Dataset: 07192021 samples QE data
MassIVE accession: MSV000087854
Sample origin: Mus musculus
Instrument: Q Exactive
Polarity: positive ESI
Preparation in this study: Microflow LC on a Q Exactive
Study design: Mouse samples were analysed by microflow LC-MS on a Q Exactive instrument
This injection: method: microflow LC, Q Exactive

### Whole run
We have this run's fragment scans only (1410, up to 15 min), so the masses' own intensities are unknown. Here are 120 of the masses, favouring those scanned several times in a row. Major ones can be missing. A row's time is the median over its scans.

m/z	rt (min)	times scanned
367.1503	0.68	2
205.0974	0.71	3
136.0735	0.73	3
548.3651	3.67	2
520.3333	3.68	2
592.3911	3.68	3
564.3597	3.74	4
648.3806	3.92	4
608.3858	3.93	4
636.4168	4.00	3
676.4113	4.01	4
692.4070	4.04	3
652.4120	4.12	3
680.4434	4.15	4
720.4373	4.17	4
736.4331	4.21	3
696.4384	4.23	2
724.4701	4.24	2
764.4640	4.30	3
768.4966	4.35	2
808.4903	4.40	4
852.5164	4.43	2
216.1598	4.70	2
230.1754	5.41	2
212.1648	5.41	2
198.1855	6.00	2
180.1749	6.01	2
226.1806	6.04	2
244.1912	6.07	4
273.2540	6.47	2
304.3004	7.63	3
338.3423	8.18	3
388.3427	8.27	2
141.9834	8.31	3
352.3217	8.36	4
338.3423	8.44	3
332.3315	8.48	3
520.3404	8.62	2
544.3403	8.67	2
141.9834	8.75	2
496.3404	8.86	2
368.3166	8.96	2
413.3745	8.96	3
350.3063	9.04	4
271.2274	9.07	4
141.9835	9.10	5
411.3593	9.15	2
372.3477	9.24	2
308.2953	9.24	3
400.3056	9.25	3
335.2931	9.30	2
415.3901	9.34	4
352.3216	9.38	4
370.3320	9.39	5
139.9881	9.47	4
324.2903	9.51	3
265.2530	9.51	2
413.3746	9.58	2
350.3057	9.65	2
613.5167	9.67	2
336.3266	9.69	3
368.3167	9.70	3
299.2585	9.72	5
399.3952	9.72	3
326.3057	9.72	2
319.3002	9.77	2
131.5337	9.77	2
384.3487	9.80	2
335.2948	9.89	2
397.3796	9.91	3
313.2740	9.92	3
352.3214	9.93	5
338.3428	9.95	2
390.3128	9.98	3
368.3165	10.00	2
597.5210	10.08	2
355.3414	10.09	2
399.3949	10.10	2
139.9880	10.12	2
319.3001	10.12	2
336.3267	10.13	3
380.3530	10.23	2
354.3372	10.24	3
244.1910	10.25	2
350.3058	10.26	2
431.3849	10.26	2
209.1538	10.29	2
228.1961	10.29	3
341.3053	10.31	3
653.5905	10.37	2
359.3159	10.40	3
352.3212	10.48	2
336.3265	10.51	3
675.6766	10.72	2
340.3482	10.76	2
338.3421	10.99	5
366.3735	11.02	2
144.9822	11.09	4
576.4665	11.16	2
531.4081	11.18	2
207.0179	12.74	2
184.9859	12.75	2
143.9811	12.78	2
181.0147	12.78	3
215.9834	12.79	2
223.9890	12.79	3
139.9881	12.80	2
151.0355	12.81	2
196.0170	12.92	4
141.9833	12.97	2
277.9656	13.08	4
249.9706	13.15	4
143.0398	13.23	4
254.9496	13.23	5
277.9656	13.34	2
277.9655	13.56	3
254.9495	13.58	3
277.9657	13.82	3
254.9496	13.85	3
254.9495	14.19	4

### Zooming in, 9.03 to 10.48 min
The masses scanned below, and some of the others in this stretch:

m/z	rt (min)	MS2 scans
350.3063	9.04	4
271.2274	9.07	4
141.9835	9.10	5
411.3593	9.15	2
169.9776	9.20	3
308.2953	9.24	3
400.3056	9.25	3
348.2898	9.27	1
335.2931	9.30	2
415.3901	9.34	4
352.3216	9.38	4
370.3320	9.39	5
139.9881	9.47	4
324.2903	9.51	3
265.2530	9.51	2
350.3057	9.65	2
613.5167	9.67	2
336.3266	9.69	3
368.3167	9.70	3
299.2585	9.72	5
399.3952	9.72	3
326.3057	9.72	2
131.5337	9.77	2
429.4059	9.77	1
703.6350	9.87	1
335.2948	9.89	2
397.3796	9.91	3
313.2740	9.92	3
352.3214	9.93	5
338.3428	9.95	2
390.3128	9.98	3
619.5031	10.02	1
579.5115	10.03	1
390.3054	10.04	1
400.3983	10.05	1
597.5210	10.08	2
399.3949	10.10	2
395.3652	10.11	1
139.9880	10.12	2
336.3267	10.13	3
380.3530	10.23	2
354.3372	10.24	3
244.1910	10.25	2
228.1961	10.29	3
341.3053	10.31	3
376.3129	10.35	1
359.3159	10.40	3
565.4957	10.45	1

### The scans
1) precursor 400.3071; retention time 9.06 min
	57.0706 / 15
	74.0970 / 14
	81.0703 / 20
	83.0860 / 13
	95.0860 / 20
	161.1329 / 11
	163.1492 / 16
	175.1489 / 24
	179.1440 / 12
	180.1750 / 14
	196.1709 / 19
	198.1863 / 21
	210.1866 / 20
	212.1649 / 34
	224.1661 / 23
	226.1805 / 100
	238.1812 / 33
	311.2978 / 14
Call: Ion formula probably C22H42NO5+. A better scan would help confirm this.
Annotated peaks: 238.1812 = C14H24NO2+; 226.1805 = C13H24NO2+; 212.1649 = C12H22NO2+; 198.1863 = C12H24NO+; 180.1750 = C12H22N+; 179.1440 = C12H19O+; 175.1489 = C13H19+; 163.1492 = C12H19+; 161.1329 = C12H17+; 95.0860 = C7H11+; 83.0860 = C6H11+; 81.0703 = C6H9+; 57.0706 = C4H9+

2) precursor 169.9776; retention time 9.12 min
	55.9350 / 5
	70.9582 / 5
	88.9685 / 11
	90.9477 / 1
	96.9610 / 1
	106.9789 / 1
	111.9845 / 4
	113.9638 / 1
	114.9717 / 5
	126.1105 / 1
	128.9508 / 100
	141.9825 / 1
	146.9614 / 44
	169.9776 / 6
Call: Likely inorganic or metal-containing ion.

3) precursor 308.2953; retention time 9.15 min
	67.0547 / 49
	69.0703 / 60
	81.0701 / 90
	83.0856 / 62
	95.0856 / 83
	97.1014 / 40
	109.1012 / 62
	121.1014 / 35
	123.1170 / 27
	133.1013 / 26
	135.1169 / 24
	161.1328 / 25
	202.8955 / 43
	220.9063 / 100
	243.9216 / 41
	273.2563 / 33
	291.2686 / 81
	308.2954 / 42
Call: Composition C20H38NO+; not identified further.
Annotated peaks: 308.2954 = precursor; 291.2686 = C20H35O+; 161.1328 = C12H17+; 135.1169 = C10H15+; 133.1013 = C10H13+; 123.1170 = C9H15+; 121.1014 = C9H13+; 109.1012 = C8H13+; 97.1014 = C7H13+; 95.0856 = C7H11+; 83.0856 = C6H11+; 81.0701 = C6H9+; 69.0703 = C5H9+; 67.0547 = C5H7+

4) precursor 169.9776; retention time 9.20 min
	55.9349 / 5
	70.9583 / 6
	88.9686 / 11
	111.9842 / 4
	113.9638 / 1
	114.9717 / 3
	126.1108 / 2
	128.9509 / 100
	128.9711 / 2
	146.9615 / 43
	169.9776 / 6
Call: Likely inorganic or metal-containing ion.

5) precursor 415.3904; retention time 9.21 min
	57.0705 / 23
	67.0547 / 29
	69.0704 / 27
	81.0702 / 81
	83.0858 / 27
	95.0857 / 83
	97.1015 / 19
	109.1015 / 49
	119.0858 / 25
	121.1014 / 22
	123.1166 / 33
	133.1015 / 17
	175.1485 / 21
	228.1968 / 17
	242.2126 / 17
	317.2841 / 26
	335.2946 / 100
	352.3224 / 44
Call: Small ions: 133.1015 C10H13+, 123.1166 C9H15+, 121.1014 C9H13+, 119.0858 C9H11+, 109.1015 C8H13+, 97.1015 C7H13+, 95.0857 C7H11+, 83.0858 C6H11+, 81.0702 C6H9+, 69.0704 C5H9+, 67.0547 C5H7+. Candidate ion formulas, none certain: C24H51N2O3+, score 0.25.

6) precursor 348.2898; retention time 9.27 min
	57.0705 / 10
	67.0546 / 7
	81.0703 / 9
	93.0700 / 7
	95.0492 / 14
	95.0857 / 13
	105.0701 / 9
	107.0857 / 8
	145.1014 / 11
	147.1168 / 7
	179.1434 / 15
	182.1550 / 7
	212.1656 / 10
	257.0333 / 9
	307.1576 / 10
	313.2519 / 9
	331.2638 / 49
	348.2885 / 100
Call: Ion formula probably C22H38NO2+.
Annotated peaks: 348.2885 = precursor; 331.2638 = C22H35O2+; 212.1656 = C12H22NO2+; 182.1550 = C11H20NO+; 179.1434 = C12H19O+; 147.1168 = C11H15+; 145.1014 = C11H13+; 107.0857 = C8H11+; 105.0701 = C8H9+; 95.0857 = C7H11+; 95.0492 = C6H7O+; 93.0700 = C7H9+; 81.0703 = C6H9+; 67.0546 = C5H7+; 57.0705 = C4H9+

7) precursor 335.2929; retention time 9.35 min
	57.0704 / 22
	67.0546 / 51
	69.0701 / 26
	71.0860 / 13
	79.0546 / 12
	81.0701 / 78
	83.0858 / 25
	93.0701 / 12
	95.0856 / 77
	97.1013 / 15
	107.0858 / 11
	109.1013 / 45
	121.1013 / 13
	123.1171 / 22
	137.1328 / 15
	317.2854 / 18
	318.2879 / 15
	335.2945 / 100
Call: Small ions: 137.1328 C10H17+, 123.1171 C9H15+, 121.1013 C9H13+, 109.1013 C8H13+, 107.0858 C8H11+, 97.1013 C7H13+, 95.0856 C7H11+, 93.0701 C7H9+, 83.0858 C6H11+, 81.0701 C6H9+, 79.0546 C6H7+, 71.0860 C5H11+, 69.0701 C5H9+, 67.0546 C5H7+, 57.0704 C4H9+. Candidate ion formulas, none certain: C20H40NaO2+, score 0.09.

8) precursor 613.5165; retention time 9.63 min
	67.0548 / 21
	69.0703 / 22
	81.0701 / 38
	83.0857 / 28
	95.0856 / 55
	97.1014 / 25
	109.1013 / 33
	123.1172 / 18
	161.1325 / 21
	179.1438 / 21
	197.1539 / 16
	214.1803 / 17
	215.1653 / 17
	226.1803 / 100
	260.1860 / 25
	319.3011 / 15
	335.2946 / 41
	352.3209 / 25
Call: Candidate ion formulas, none certain: C35H69N2O6+, score 0.53. Under C35H69N2O6+: assigned product ions: 352.3209 C22H42NO2+, 335.2946 C22H39O2+, 260.1860 C13H26NO4+, 226.1803 C13H24NO2+, 215.1653 C12H23O3+, 214.1803 C12H24NO2+, 197.1539 C12H21O2+, 179.1438 C12H19O+, 161.1325 C12H17+, 123.1172 C9H15+, 109.1013 C8H13+, 97.1014 C7H13+, 95.0856 C7H11+, 83.0857 C6H11+, 81.0701 C6H9+, 69.0703 C5H9+, 67.0548 C5H7+.

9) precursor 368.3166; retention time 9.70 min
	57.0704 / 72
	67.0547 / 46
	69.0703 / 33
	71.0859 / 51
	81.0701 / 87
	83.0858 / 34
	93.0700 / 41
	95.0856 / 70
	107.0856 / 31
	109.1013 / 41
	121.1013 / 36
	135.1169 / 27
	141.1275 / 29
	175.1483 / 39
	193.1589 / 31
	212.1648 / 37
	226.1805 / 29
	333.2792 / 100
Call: Likely formula C22H41NO3 ([M+H]+, ion C22H42NO3+).
Annotated peaks: 333.2792 = C22H37O2+; 226.1805 = C13H24NO2+; 212.1648 = C12H22NO2+; 193.1589 = C13H21O+; 175.1483 = C13H19+; 141.1275 = C9H17O+; 135.1169 = C10H15+; 121.1013 = C9H13+; 109.1013 = C8H13+; 107.0856 = C8H11+; 95.0856 = C7H11+; 93.0700 = C7H9+; 83.0858 = C6H11+; 81.0701 = C6H9+; 71.0859 = C5H11+; 69.0703 = C5H9+; 67.0547 = C5H7+; 57.0704 = C4H9+

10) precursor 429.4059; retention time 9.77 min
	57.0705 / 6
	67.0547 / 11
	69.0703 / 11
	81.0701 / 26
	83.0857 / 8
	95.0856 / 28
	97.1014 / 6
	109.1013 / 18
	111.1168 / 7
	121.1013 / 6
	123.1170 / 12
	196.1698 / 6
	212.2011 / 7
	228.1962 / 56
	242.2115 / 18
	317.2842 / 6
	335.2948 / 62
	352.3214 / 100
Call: Small ions: 123.1170 C9H15+, 121.1013 C9H13+, 111.1168 C8H15+, 109.1013 C8H13+, 97.1014 C7H13+, 95.0856 C7H11+, 83.0857 C6H11+, 81.0701 C6H9+, 69.0703 C5H9+, 67.0547 C5H7+. Candidate ion formulas, none certain: C25H53N2O3+, score 0.48.

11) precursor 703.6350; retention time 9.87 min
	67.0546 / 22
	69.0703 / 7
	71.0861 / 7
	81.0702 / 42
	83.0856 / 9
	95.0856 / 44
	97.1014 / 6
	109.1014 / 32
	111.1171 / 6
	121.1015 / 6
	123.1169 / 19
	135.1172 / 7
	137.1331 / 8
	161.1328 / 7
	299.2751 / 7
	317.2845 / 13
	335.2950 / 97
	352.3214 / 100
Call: Ion formula probably C44H83N2O4+.
Annotated peaks: 352.3214 = C22H42NO2+; 335.2950 = C22H39O2+; 317.2845 = C22H37O+; 161.1328 = C12H17+; 137.1331 = C10H17+; 135.1172 = C10H15+; 123.1169 = C9H15+; 121.1015 = C9H13+; 111.1171 = C8H15+; 109.1014 = C8H13+; 97.1014 = C7H13+; 95.0856 = C7H11+; 83.0856 = C6H11+; 81.0702 = C6H9+; 71.0861 = C5H11+; 69.0703 = C5H9+; 67.0546 = C5H7+

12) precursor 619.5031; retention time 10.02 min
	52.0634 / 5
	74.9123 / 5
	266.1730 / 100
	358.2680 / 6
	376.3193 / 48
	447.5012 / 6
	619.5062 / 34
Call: Ion formula probably C35H68N2NaO5+. This ion alone may not settle the call.
Annotated peaks: 619.5062 = precursor; 376.3193 = C22H43NNaO2+; 266.1730 = C13H25NNaO3+

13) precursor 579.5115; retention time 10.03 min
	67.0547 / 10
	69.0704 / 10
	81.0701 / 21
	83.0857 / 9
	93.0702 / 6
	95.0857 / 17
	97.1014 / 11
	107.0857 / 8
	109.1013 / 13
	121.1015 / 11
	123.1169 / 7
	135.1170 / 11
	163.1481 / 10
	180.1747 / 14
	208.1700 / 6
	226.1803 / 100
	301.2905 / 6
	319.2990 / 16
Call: Ion formula probably C35H67N2O4+. This ion alone may not settle the call.
Annotated peaks: 319.2990 = C22H39O+; 226.1803 = C13H24NO2+; 208.1700 = C13H22NO+; 180.1747 = C12H22N+; 163.1481 = C12H19+; 135.1170 = C10H15+; 123.1169 = C9H15+; 121.1015 = C9H13+; 109.1013 = C8H13+; 107.0857 = C8H11+; 97.1014 = C7H13+; 95.0857 = C7H11+; 93.0702 = C7H9+; 83.0857 = C6H11+; 81.0701 = C6H9+; 69.0704 = C5H9+; 67.0547 = C5H7+

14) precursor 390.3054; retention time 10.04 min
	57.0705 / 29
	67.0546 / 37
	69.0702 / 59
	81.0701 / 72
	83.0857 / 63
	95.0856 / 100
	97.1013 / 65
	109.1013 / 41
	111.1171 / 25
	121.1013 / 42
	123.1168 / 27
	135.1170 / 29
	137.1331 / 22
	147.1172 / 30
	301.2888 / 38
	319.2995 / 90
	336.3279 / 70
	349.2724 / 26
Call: Small ions: 147.1172 C11H15+, 137.1331 C10H17+, 135.1170 C10H15+, 123.1168 C9H15+, 121.1013 C9H13+, 111.1171 C8H15+, 109.1013 C8H13+, 97.1013 C7H13+, 95.0856 C7H11+, 83.0857 C6H11+, 81.0701 C6H9+, 69.0702 C5H9+, 67.0546 C5H7+.

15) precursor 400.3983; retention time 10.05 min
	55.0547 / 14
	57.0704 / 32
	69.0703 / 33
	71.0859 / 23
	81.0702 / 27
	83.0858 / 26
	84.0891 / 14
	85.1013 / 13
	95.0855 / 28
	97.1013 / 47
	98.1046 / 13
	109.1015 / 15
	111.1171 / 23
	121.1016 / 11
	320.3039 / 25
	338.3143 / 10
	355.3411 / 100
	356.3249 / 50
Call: Losses from the precursor: C2H7N to 355.3411. Small ions: 121.1016 C9H13+, 111.1171 C8H15+, 109.1015 C8H13+, 97.1013 C7H13+, 95.0855 C7H11+, 85.1013 C6H13+, 83.0858 C6H11+, 81.0702 C6H9+, 71.0859 C5H11+, 69.0703 C5H9+, 57.0704 C4H9+, 55.0547 C4H7+.

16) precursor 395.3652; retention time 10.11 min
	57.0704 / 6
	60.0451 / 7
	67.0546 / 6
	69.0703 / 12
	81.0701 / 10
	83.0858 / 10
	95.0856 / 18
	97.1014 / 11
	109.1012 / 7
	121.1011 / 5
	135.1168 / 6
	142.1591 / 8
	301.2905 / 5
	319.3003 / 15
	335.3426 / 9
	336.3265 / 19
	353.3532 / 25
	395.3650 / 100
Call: Ion formula probably C24H47N2O2+.
Annotated peaks: 395.3650 = precursor; 353.3532 = C22H45N2O+; 336.3265 = C22H42NO+; 335.3426 = C22H43N2+; 319.3003 = C22H39O+; 142.1591 = C9H20N+; 135.1168 = C10H15+; 121.1011 = C9H13+; 109.1012 = C8H13+; 97.1014 = C7H13+; 95.0856 = C7H11+; 83.0858 = C6H11+; 81.0701 = C6H9+; 69.0703 = C5H9+; 67.0546 = C5H7+; 60.0451 = C2H6NO+; 57.0704 = C4H9+

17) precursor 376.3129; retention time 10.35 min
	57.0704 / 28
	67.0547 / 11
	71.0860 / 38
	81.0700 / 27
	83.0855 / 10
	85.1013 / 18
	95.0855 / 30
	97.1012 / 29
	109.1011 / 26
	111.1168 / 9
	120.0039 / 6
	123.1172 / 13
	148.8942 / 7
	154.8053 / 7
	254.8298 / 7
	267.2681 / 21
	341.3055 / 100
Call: Small ions: 123.1172 C9H15+, 111.1168 C8H15+, 109.1011 C8H13+, 97.1012 C7H13+, 95.0855 C7H11+, 85.1013 C6H13+, 83.0855 C6H11+, 81.0700 C6H9+, 71.0860 C5H11+, 67.0547 C5H7+, 57.0704 C4H9+.

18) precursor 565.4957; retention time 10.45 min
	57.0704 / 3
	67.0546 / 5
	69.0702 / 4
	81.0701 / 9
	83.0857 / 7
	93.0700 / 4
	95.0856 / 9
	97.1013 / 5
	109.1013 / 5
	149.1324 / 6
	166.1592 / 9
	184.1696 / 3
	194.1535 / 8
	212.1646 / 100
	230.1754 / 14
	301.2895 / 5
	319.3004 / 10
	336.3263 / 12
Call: Small ions: 166.1592 C11H20N+, 149.1324 C11H17+, 97.1013 C7H13+, 95.0856 C7H11+, 83.0857 C6H11+, 81.0701 C6H9+. Candidate ion formulas, none certain: C34H65N2O4+, score 0.39.

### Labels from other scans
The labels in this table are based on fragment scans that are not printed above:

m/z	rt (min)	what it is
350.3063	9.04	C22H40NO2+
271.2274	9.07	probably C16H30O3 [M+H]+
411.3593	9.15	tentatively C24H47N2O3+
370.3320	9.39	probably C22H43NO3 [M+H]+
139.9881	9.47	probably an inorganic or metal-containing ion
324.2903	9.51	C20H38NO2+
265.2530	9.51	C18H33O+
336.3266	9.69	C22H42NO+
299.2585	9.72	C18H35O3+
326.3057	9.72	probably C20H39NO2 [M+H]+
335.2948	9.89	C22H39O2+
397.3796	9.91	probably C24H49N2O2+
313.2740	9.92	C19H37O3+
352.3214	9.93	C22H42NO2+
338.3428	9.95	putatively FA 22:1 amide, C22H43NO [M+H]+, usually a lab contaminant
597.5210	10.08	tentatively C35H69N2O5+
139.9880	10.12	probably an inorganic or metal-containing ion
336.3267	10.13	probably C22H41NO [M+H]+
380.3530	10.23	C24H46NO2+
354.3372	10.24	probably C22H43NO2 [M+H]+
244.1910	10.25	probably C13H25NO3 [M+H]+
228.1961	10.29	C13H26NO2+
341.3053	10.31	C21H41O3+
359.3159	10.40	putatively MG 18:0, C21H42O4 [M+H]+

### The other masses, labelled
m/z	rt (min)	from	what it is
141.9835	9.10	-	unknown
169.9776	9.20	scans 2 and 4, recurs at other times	probably an inorganic or metal-containing ion (perhaps background, or a peak's tail)
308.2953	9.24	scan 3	C20H38NO+
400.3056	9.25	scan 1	tentatively C22H42NO5+
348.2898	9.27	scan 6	tentatively C22H38NO2+
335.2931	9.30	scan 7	unknown
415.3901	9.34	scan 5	unknown
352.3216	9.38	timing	probably [M+H-H2O]+ of the molecule that gives 370.3320 (C22H43NO3)
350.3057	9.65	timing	probably [M+H-H2O]+ of the molecule that gives 368.3167 (C22H41NO3)
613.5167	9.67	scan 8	unknown
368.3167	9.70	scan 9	probably C22H41NO3 [M+H]+
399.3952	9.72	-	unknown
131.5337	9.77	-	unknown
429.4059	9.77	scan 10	unknown
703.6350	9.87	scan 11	tentatively C44H83N2O4+
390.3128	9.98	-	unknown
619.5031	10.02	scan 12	tentatively C35H68N2NaO5+
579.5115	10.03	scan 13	tentatively C35H67N2O4+
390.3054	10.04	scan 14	unknown
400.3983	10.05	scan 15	unknown
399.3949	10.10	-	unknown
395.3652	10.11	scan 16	tentatively C24H47N2O2+
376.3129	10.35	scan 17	unknown
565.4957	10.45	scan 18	unknown

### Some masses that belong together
- At 9.39 min, 2 masses probably come from one molecule, C22H43NO3: 370.3320 [M+H]+ and 352.3216 [M+H-H2O]+.
- At 9.70 min, 2 masses probably come from one molecule, C22H41NO3: 368.3167 [M+H]+ and 350.3057 [M+H-H2O]+.